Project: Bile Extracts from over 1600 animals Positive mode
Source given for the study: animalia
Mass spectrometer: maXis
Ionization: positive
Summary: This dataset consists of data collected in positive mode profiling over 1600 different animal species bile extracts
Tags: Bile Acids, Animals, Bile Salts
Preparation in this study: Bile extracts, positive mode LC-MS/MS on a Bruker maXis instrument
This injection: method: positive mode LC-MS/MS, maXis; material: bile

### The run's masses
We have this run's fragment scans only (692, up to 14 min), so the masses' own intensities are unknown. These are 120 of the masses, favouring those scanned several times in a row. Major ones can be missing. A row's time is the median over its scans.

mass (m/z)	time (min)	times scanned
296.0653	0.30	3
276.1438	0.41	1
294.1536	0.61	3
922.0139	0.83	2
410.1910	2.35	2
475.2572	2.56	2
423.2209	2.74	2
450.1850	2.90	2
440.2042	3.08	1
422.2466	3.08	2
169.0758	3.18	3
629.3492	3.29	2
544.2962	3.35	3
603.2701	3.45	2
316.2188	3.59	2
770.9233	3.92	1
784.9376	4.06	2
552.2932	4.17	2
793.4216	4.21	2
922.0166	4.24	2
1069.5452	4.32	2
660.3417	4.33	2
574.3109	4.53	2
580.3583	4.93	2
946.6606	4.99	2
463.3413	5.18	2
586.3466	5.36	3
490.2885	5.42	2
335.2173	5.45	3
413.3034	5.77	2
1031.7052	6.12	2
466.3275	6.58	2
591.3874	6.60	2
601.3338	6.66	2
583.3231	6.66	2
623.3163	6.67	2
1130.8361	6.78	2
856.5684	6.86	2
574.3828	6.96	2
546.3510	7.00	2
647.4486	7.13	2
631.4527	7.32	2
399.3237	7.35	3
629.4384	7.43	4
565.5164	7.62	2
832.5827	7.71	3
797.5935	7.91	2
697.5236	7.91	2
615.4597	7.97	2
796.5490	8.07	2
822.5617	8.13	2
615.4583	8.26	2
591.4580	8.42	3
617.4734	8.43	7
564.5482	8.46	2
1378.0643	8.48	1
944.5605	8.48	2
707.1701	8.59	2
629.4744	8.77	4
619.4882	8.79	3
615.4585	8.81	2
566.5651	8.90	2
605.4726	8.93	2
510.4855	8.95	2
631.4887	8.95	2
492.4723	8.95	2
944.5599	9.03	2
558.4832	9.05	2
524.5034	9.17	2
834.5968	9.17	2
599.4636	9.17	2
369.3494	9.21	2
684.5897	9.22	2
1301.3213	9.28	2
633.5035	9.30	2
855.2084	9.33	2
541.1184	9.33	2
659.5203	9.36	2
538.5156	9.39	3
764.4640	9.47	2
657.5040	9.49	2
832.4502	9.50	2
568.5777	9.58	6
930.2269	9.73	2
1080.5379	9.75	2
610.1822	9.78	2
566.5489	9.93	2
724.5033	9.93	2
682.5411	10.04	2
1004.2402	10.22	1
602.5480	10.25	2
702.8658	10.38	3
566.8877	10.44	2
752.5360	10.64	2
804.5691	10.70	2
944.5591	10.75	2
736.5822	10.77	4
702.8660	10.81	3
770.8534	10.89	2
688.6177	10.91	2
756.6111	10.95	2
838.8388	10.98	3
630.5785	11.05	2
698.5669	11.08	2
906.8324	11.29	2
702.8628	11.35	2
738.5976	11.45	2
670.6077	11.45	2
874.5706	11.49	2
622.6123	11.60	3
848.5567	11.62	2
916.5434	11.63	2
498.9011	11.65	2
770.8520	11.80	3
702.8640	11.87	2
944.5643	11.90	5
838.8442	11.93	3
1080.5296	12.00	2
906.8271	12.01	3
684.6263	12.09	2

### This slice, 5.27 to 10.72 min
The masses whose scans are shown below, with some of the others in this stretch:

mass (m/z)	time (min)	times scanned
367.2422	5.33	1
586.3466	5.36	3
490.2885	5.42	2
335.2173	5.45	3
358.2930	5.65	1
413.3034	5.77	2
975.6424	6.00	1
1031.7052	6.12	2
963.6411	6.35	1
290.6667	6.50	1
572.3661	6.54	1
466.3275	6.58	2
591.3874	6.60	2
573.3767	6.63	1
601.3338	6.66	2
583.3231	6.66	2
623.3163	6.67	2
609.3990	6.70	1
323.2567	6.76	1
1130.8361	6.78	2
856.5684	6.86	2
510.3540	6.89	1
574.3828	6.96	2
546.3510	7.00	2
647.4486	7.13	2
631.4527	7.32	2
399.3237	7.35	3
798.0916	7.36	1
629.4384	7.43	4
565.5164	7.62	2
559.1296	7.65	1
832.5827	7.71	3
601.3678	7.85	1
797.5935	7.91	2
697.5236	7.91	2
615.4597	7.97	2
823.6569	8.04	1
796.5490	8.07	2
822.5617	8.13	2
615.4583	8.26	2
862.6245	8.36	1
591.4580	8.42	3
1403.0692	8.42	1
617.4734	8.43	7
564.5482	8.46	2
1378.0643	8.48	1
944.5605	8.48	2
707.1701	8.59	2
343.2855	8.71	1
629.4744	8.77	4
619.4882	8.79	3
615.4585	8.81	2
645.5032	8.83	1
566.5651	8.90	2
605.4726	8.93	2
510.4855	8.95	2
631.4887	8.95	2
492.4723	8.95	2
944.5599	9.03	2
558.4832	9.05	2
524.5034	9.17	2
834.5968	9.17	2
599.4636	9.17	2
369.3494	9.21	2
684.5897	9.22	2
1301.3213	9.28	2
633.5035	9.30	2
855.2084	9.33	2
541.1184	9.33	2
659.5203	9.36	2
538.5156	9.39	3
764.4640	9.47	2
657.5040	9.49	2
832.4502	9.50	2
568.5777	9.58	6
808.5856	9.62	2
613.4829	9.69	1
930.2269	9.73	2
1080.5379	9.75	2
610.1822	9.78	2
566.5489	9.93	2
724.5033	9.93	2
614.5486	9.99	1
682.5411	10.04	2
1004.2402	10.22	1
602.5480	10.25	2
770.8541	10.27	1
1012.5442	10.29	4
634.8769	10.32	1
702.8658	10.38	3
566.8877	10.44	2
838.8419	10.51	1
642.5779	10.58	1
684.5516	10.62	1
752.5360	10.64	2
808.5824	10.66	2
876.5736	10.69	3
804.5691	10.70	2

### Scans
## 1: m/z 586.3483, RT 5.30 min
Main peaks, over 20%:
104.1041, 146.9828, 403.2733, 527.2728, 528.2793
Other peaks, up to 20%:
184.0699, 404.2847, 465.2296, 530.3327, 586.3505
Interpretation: Probably PC 20:1, C28H54NO8P, as [M+Na]+. This scan alone may not settle the call. Confidence 0.71.
Assigned peaks: 404.2847: C19H44NNaO4P+; 527.2728: C25H45NaO8P+; 586.3505: C28H54NNaO8P+ (precursor)

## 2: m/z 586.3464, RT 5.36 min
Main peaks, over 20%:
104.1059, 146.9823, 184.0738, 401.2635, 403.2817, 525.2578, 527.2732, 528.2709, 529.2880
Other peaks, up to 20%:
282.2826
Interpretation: Probably PC 20:1, C28H54NO8P, as [M+Na]+. Confidence 0.76.
Assigned peaks: 104.1059: C5H14NO+; 527.2732: C25H45NaO8P+; 528.2709: C24H44NNaO8P+; 529.2880: C25H47NaO8P+

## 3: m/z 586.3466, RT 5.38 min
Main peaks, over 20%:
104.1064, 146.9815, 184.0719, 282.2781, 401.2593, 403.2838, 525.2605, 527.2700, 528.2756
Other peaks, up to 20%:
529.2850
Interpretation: Probably PC 20:1, C28H54NO8P, as [M+Na]+. Confidence 0.76.
Assigned peaks: 104.1064: C5H14NO+; 146.9815: C2H5NaO4P+; 282.2781: C18H36NO+; 527.2700: C25H45NaO8P+; 529.2850: C25H47NaO8P+

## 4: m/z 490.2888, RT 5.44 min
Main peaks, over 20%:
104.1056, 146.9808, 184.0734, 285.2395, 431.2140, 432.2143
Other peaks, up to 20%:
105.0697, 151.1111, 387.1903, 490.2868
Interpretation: Tentatively the lipid LPC 14:0 (C22H46NO7P, [M+Na]+). Confidence 0.66.
Assigned peaks: 104.1056: C5H14NO+; 105.0697: C8H9+; 146.9808: C2H5NaO4P+; 151.1111: C10H15O+; 285.2395: C17H33O3+; 387.1903: C17H33NaO6P+; 431.2140: C19H37NaO7P+; 432.2143: C18H36NNaO7P+; 490.2868: C22H46NNaO7P+ (precursor)

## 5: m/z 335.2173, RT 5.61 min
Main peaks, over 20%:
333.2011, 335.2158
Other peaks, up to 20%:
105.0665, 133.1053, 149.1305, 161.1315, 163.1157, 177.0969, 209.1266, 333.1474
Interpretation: Formula candidates: C15H31N2O6+ 0.10. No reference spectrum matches.

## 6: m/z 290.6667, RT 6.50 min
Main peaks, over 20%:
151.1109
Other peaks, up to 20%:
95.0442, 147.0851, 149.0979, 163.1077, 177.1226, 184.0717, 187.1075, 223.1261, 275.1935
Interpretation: No confident formula. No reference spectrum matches.

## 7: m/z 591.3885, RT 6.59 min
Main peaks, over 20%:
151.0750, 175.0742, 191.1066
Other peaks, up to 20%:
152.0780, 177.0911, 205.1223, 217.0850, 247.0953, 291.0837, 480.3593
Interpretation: The ion is C34H55O8+. Confidence 0.95.
Assigned peaks: 151.0750: C9H11O2+; 175.0742: C11H11O2+; 177.0911: C11H13O2+; 191.1066: C12H15O2+; 205.1223: C13H17O2+; 217.0850: C13H13O3+; 247.0953: C14H15O4+; 291.0837: C15H15O6+

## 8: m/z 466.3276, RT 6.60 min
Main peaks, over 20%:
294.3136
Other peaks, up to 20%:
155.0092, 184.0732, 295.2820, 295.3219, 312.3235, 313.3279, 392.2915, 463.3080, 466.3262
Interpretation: Likely formula C23H48NO6P ([M+H]+, ion C23H49NO6P+). Confidence 0.94.
Candidates for C23H48NO6P [M+H]+, with the chance of each: CCCCCCCCC=CCCCCCCCCNCCOP(=O)(O)OCC(O)CO (in silico) 9%; something else 91%
Assigned peaks: 294.3136: C20H40N+; 312.3235: C20H42NO+; 392.2915: C20H43NO4P+; 466.3262: C23H49NO6P+ (precursor)

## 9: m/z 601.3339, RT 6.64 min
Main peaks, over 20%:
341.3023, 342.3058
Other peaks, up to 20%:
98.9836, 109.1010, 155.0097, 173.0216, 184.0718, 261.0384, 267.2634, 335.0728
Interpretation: Probably LPI 18:0, C27H53O12P, as [M+H]+. Confidence 0.78.
Assigned peaks: 98.9836: H4O4P+; 155.0097: C3H8O5P+; 341.3023: C21H41O3+

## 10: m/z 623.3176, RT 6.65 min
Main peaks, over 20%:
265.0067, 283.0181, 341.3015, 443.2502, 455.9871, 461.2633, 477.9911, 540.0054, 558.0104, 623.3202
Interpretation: Appears at about the same time as scan 9, and together they fit one molecule, C27H53O12P, as [M+H]+ there and [M+Na]+ here. That would make the ion C27H53NaO12P+.
Assigned peaks: 341.3015: C21H41O3+; 443.2502: C21H41NaO6P+; 461.2633: C21H43NaO7P+; 623.3202: C27H53NaO12P+ (precursor)

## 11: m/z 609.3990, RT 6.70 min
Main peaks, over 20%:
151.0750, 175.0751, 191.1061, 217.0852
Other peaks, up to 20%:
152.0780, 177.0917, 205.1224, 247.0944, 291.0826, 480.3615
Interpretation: Likely formula C34H56O9 ([M+H]+, ion C34H57O9+). Confidence 0.90.
Assigned peaks: 151.0750: C9H11O2+; 175.0751: C11H11O2+; 177.0917: C11H13O2+; 191.1061: C12H15O2+; 205.1224: C13H17O2+; 217.0852: C13H13O3+; 247.0944: C14H15O4+

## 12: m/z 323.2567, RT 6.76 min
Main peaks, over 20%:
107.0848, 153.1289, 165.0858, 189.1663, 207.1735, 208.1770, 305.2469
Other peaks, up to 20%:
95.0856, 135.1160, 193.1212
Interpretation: The ion is C20H35O3+. Confidence 0.99.
Assigned peaks: 95.0856: C7H11+; 107.0848: C8H11+; 135.1160: C10H15+; 193.1212: C12H17O2+; 207.1735: C14H23O+; 305.2469: C20H33O2+

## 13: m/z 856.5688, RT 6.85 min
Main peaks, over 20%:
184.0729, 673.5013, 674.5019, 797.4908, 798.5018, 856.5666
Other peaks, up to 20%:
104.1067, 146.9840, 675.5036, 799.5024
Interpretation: Neutral losses: C3H9N to 797.4908. By mass alone: 104.1067 C5H14NO+. No confident formula. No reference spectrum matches.

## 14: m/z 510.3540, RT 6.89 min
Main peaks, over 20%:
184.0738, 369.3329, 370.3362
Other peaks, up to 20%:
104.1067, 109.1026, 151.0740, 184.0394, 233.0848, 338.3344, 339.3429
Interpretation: The ion is C25H53NO7P+. Confidence 0.99.
Assigned peaks: 104.1067: C5H14NO+; 151.0740: C9H11O2+; 369.3329: C23H45O3+

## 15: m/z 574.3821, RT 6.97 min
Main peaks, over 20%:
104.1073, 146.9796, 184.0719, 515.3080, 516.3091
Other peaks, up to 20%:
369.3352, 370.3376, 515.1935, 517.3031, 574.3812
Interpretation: Likely formula C28H58NO7P ([M+Na]+, ion C28H58NNaO7P+). Confidence 0.93. Likely class: Glycerophospholipids.
Assigned peaks: 104.1073: C5H14NO+; 369.3352: C23H45O3+; 515.3080: C25H49NaO7P+; 574.3812: C28H58NNaO7P+ (precursor)

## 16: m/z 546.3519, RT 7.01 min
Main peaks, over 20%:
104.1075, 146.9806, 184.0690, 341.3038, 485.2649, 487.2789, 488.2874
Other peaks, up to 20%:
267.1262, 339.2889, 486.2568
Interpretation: Probably LPC 18:0, C26H54NO7P, as [M+Na]+. Confidence 0.88.
Assigned peaks: 104.1075: C5H14NO+; 146.9806: C2H5NaO4P+; 341.3038: C21H41O3+; 487.2789: C23H45NaO7P+

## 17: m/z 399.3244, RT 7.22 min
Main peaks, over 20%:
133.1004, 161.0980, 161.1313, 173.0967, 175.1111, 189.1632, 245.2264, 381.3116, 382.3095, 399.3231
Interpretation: The ion is C27H43O2+. Confidence 1.00.
Assigned peaks: 133.1004: C10H13+; 161.1313: C12H17+; 173.0967: C12H13O+; 175.1111: C12H15O+; 189.1632: C14H21+; 245.2264: C18H29+; 381.3116: C27H41O+; 399.3231: C27H43O2+ (precursor)

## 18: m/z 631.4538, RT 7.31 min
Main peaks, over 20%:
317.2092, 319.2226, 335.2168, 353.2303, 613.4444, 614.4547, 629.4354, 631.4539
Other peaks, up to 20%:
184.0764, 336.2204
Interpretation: Likely formula C36H64O7 ([M+Na]+, ion C36H64NaO7+). Confidence 0.91.
Assigned peaks: 613.4444: C36H62NaO6+; 631.4539: C36H64NaO7+ (precursor)

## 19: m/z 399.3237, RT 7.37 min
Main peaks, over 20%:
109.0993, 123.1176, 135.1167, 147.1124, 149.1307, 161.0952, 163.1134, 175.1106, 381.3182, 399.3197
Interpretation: The ion is C27H43O2+. This scan alone may not settle the call. Confidence 0.96.
Assigned peaks: 109.0993: C8H13+; 123.1176: C9H15+; 135.1167: C10H15+; 149.1307: C11H17+; 161.0952: C11H13O+; 175.1106: C12H15O+; 399.3197: C27H43O2+ (precursor)

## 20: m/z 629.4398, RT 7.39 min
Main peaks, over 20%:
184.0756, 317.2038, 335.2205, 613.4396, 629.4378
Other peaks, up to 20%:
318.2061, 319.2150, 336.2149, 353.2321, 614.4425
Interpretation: Likely formula C36H62O7 ([M+Na]+, ion C36H62NaO7+).

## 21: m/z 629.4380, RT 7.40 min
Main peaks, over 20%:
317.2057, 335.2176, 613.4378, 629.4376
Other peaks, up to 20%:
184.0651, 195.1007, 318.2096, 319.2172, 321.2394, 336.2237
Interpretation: Likely formula C36H62O7 ([M+Na]+, ion C36H62NaO7+). Confidence 0.83.
Assigned peaks: 195.1007: C11H15O3+; 317.2057: C18H30NaO3+; 629.4376: C36H62NaO7+ (precursor)

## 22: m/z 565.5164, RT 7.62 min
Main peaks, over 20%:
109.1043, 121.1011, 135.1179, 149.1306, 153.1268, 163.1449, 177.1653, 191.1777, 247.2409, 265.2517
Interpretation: The ion is C36H69O4+. Confidence 1.00.
Assigned peaks: 121.1011: C9H13+; 135.1179: C10H15+; 149.1306: C11H17+; 153.1268: C10H17O+; 191.1777: C14H23+; 247.2409: C18H31+; 265.2517: C18H33O+

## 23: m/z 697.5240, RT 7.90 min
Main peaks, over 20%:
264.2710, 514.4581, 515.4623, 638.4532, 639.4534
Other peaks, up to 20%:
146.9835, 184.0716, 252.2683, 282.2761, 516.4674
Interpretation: Likely formula C37H75N2O6P ([M+Na]+, ion C37H75N2NaO6P+). Confidence 0.94.
Assigned peaks: 146.9835: C4H4O4P+; 252.2683: C17H34N+; 282.2761: C18H36NO+; 638.4532: C34H66NNaO6P+

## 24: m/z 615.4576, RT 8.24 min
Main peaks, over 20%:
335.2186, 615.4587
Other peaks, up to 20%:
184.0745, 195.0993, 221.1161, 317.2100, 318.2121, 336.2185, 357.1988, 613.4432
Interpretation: Likely formula C36H64O6 ([M+Na]+, ion C36H64NaO6+). Confidence 0.93.
Assigned peaks: 357.1988: C20H30NaO4+; 615.4587: C36H64NaO6+ (precursor)

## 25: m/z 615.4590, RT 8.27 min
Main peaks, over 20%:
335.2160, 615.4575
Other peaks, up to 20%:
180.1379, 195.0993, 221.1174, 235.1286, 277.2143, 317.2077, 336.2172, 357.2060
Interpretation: Likely formula C36H64O6 ([M+Na]+, ion C36H64NaO6+). Confidence 0.94.
Assigned peaks: 221.1174: C13H17O3+; 235.1286: C12H20NaO3+; 335.2160: C18H32NaO4+; 357.2060: C20H30NaO4+; 615.4575: C36H64NaO6+ (precursor)

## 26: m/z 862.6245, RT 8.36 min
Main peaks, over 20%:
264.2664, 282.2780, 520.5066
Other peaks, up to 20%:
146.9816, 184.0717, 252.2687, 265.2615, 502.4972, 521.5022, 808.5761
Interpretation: Likely formula C46H87NO13 ([M+H]+, ion C46H88NO13+). Confidence 0.94.
Assigned peaks: 252.2687: C17H34N+; 264.2664: C18H34N+; 282.2780: C18H36NO+; 502.4972: C34H64NO+; 520.5066: C34H66NO2+; 808.5761: C42H82NO13+

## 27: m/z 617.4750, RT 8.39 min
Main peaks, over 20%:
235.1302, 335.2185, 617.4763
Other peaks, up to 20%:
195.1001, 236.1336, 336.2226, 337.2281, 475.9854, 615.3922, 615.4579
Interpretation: Likely formula C36H66O6 ([M+Na]+, ion C36H66NaO6+). Confidence 0.93. Likely class: Fatty Acyls.

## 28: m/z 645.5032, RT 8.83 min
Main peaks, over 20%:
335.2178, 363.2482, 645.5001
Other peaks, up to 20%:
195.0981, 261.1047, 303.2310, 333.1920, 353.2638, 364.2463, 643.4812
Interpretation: Ion formula probably C38H70NaO6+. This scan alone may not settle the call.

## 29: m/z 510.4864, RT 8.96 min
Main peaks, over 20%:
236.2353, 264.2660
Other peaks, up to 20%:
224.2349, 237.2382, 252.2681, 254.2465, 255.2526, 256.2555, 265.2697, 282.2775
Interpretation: Lipid: Cer 32:1;O2 (C32H63NO3, [M+H]+). Only the total of carbons and double bonds is known.
Assigned peaks: 224.2349: C15H30N+; 236.2353: C16H30N+; 252.2681: C17H34N+; 254.2465: C16H32NO+; 264.2660: C18H34N+; 282.2775: C18H36NO+

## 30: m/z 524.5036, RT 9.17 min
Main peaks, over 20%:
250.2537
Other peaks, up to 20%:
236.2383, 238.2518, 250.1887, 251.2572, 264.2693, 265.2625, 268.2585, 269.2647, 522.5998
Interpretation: Likely formula C33H65NO3 ([M+H]+, ion C33H66NO3+). Confidence 0.98.
Assigned peaks: 238.2518: C16H32N+; 250.2537: C17H32N+; 264.2693: C18H34N+

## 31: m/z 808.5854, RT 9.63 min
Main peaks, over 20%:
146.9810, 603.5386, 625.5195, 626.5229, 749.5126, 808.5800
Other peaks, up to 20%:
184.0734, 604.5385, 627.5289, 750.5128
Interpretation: The ion is C44H84NNaO8P+. Confidence 0.95.
Assigned peaks: 146.9810: C2H5NaO4P+; 749.5126: C41H75NaO8P+; 808.5800: C44H84NNaO8P+ (precursor)

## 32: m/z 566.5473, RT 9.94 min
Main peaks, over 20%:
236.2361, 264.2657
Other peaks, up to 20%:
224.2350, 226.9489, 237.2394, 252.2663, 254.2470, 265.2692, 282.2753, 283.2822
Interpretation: Cer 36:1;O2, C36H71NO3, [M+H]+; ceramide by its class-specific fragments.
Assigned peaks: 224.2350: C15H30N+; 236.2361: C16H30N+; 252.2663: C17H34N+; 254.2470: C16H32NO+; 264.2657: C18H34N+; 282.2753: C18H36NO+

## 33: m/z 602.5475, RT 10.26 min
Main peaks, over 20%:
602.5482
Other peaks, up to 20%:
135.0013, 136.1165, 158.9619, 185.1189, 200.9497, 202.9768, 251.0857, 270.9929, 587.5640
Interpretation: Ion formula probably C37H73NNaO3+. This ion alone may not settle the call.

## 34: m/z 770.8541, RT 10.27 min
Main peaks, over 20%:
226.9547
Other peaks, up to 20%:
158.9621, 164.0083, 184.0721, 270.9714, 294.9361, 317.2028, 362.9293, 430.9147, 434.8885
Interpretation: Reads as salt cluster ion. Confidence 0.90.

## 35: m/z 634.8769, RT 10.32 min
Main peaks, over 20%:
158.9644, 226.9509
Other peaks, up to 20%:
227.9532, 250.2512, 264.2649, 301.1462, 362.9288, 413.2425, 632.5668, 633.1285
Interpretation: Reads as salt cluster ion. Confidence 0.80.

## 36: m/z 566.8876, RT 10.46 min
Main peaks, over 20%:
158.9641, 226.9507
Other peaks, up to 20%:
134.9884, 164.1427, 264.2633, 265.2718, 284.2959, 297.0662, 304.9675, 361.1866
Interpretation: Reads as salt cluster ion. Confidence 0.80.

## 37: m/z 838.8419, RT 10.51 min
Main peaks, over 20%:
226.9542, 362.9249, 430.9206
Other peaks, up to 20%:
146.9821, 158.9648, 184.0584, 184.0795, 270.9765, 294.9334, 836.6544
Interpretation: Reads as salt cluster ion. This scan alone may not settle the call. Confidence 0.82.

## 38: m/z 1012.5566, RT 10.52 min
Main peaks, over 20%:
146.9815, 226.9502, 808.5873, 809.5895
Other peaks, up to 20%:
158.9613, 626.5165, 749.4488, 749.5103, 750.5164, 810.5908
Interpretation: Likely formula C53H84NO14P ([M+Na]+, ion C53H84NNaO14P+). This scan alone may not settle the call. Confidence 0.77.
Candidates for C53H84NO14P [M+Na]+, with the chance of each: Ridaforolimus, COC1CC2CCC(C)C(O)(O2)C(=O)C(=O)N2CCCCC2C(=O)OC(C(C)CC2CCC(OP(C)(C)=O)C(OC)C2)CC(=O)C(C)C=C(C)C(O)C(OC)C(=O)C(C)CC(C)C=CC=CC=C1C 34%; COC1CC2CCC(C)C(O)(O2)C(=O)C(=O)N2CCCCC2C(=O)OC(C(C)CC2CCC(OP(C)(C)=O)C(OC)C2)CC(=O)C(C)=CC(C)C(O)C(OC)C(=O)C(C)CC(C)C=CC=CC=C1C 6%; COC1CC2CCC(C)C(O)(O2)C(=O)C(=O)N2CCCCC2C(=O)OC(CCCC2CCC(OP(C)(C)=O)C(OC)C2)CC(=O)C(C)C=C(C)C(O)C(OC)C(=O)C(C)CC(C)C=CC=CC=C1C 5%; COC1CC2CCC(C)C(O)(O2)C(=O)C(=O)N2CCCCC2C(=O)OC(C(C)CCOC2CCC(OP(C)(C)=O)CC2)CC(=O)C(C)C=C(C)C(O)C(OC)C(=O)C(C)CC(C)C=CC=CC=C1C 4%; something else 51%
Assigned peaks: 146.9815: C2H5NaO4P+

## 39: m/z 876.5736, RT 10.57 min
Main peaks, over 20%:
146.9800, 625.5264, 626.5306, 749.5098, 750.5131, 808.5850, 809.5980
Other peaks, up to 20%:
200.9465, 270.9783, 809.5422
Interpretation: Ion formula probably C47H84NNaO10P+. This ion alone may not settle the call. Confidence 0.60.
Assigned peaks: 146.9800: C2H5NaO4P+

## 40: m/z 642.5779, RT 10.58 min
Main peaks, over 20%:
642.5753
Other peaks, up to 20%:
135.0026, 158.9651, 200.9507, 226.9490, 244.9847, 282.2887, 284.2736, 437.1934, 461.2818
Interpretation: Ion formula probably C42H76NO3+. This scan alone may not settle the call.

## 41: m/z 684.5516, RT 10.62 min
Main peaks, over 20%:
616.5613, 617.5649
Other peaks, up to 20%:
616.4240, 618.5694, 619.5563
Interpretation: Reads as inorganic or metal-containing ion. Confidence 0.80.

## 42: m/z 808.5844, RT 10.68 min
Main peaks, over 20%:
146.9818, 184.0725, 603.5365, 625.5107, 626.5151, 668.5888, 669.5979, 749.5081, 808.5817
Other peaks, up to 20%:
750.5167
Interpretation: The ion is C44H84NNaO8P+. Confidence 0.95.
Assigned peaks: 146.9818: C2H5NaO4P+; 749.5081: C41H75NaO8P+; 808.5817: C44H84NNaO8P+ (precursor)

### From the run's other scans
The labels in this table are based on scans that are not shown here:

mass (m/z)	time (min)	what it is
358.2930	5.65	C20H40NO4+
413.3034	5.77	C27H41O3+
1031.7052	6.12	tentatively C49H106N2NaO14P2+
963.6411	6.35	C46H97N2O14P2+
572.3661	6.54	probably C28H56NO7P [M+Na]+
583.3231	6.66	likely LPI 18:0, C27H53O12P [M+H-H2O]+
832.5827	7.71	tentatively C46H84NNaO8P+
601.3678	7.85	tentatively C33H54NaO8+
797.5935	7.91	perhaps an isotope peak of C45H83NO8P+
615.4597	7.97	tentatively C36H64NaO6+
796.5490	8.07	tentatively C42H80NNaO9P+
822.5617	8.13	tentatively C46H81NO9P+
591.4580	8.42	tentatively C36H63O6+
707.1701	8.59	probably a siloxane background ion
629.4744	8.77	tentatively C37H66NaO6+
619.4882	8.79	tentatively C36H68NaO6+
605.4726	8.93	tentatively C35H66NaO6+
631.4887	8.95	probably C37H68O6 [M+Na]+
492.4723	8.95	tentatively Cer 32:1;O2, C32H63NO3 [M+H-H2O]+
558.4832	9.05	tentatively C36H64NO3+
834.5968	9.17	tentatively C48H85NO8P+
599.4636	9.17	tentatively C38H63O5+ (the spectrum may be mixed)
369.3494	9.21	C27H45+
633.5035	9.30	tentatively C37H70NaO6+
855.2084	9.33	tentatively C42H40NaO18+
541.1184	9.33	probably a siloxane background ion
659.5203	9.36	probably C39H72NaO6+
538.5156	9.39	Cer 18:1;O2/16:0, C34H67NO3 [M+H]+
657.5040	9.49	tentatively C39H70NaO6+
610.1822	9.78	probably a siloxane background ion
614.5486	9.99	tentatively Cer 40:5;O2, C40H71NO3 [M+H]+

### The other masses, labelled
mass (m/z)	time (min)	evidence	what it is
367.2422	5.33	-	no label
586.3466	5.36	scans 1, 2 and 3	likely PC 20:1, C28H54NO8P [M+Na]+
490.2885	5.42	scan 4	tentatively LPC 14:0, C22H46NO7P [M+Na]+
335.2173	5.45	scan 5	no label
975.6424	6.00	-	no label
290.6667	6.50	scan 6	no label
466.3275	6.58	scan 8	probably C23H48NO6P [M+H]+
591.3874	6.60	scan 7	C34H55O8+
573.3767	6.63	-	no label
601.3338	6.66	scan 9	likely LPI 18:0, C27H53O12P [M+H]+
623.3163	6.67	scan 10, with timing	probably [M+Na]+ of the molecule that gives 601.3338 (likely LPI 18:0)
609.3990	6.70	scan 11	probably C34H56O9 [M+H]+
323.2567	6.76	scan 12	C20H35O3+
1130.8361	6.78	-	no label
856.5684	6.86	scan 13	no label
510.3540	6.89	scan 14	C25H53NO7P+
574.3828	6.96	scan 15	probably C28H58NO7P [M+Na]+
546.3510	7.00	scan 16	likely LPC 18:0, C26H54NO7P [M+Na]+
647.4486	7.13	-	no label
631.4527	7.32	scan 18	probably C36H64O7 [M+Na]+
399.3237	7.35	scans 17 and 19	C27H43O2+
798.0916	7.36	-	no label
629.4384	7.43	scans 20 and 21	probably C36H62O7 [M+Na]+
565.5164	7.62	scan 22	C36H69O4+
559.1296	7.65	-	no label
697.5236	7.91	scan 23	probably C37H75N2O6P [M+Na]+
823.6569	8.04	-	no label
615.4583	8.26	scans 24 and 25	probably C36H64O6 [M+Na]+
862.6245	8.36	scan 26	probably C46H87NO13 [M+H]+
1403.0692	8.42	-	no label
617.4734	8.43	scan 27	probably C36H66O6 [M+Na]+
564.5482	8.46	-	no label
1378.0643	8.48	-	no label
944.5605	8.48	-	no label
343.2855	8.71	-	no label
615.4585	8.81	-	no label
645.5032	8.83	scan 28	tentatively C38H70NaO6+
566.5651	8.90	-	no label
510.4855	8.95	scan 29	Cer 32:1;O2, C32H63NO3 [M+H]+
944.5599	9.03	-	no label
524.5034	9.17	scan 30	probably C33H65NO3 [M+H]+
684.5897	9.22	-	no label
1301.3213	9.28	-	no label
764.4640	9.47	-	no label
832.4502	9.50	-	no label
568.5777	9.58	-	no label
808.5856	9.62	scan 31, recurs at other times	C44H84NNaO8P+ (perhaps background, or a peak's tail)
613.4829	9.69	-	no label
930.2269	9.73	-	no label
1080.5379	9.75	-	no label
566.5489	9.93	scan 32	Cer 36:1;O2, C36H71NO3 [M+H]+
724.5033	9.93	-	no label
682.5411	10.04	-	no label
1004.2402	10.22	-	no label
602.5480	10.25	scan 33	tentatively C37H73NNaO3+
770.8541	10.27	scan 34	probably a salt cluster ion
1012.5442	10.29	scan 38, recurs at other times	probably C53H84NO14P [M+Na]+ (perhaps background, or a peak's tail)
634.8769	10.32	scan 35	probably a salt cluster ion
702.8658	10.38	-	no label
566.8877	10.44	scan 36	probably a salt cluster ion
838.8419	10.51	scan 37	probably a salt cluster ion
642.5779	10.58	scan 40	tentatively C42H76NO3+
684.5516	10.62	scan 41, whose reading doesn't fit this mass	no label
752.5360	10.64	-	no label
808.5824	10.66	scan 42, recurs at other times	C44H84NNaO8P+ (perhaps background, or a peak's tail)
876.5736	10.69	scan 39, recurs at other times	tentatively C47H84NNaO10P+ (perhaps background, or a peak's tail)
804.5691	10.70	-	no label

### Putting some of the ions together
- At 6.66 min, 2 masses probably come from one molecule, likely LPI 18:0 (C27H53O12P): 601.3338 [M+H]+ and 623.3163 [M+Na]+.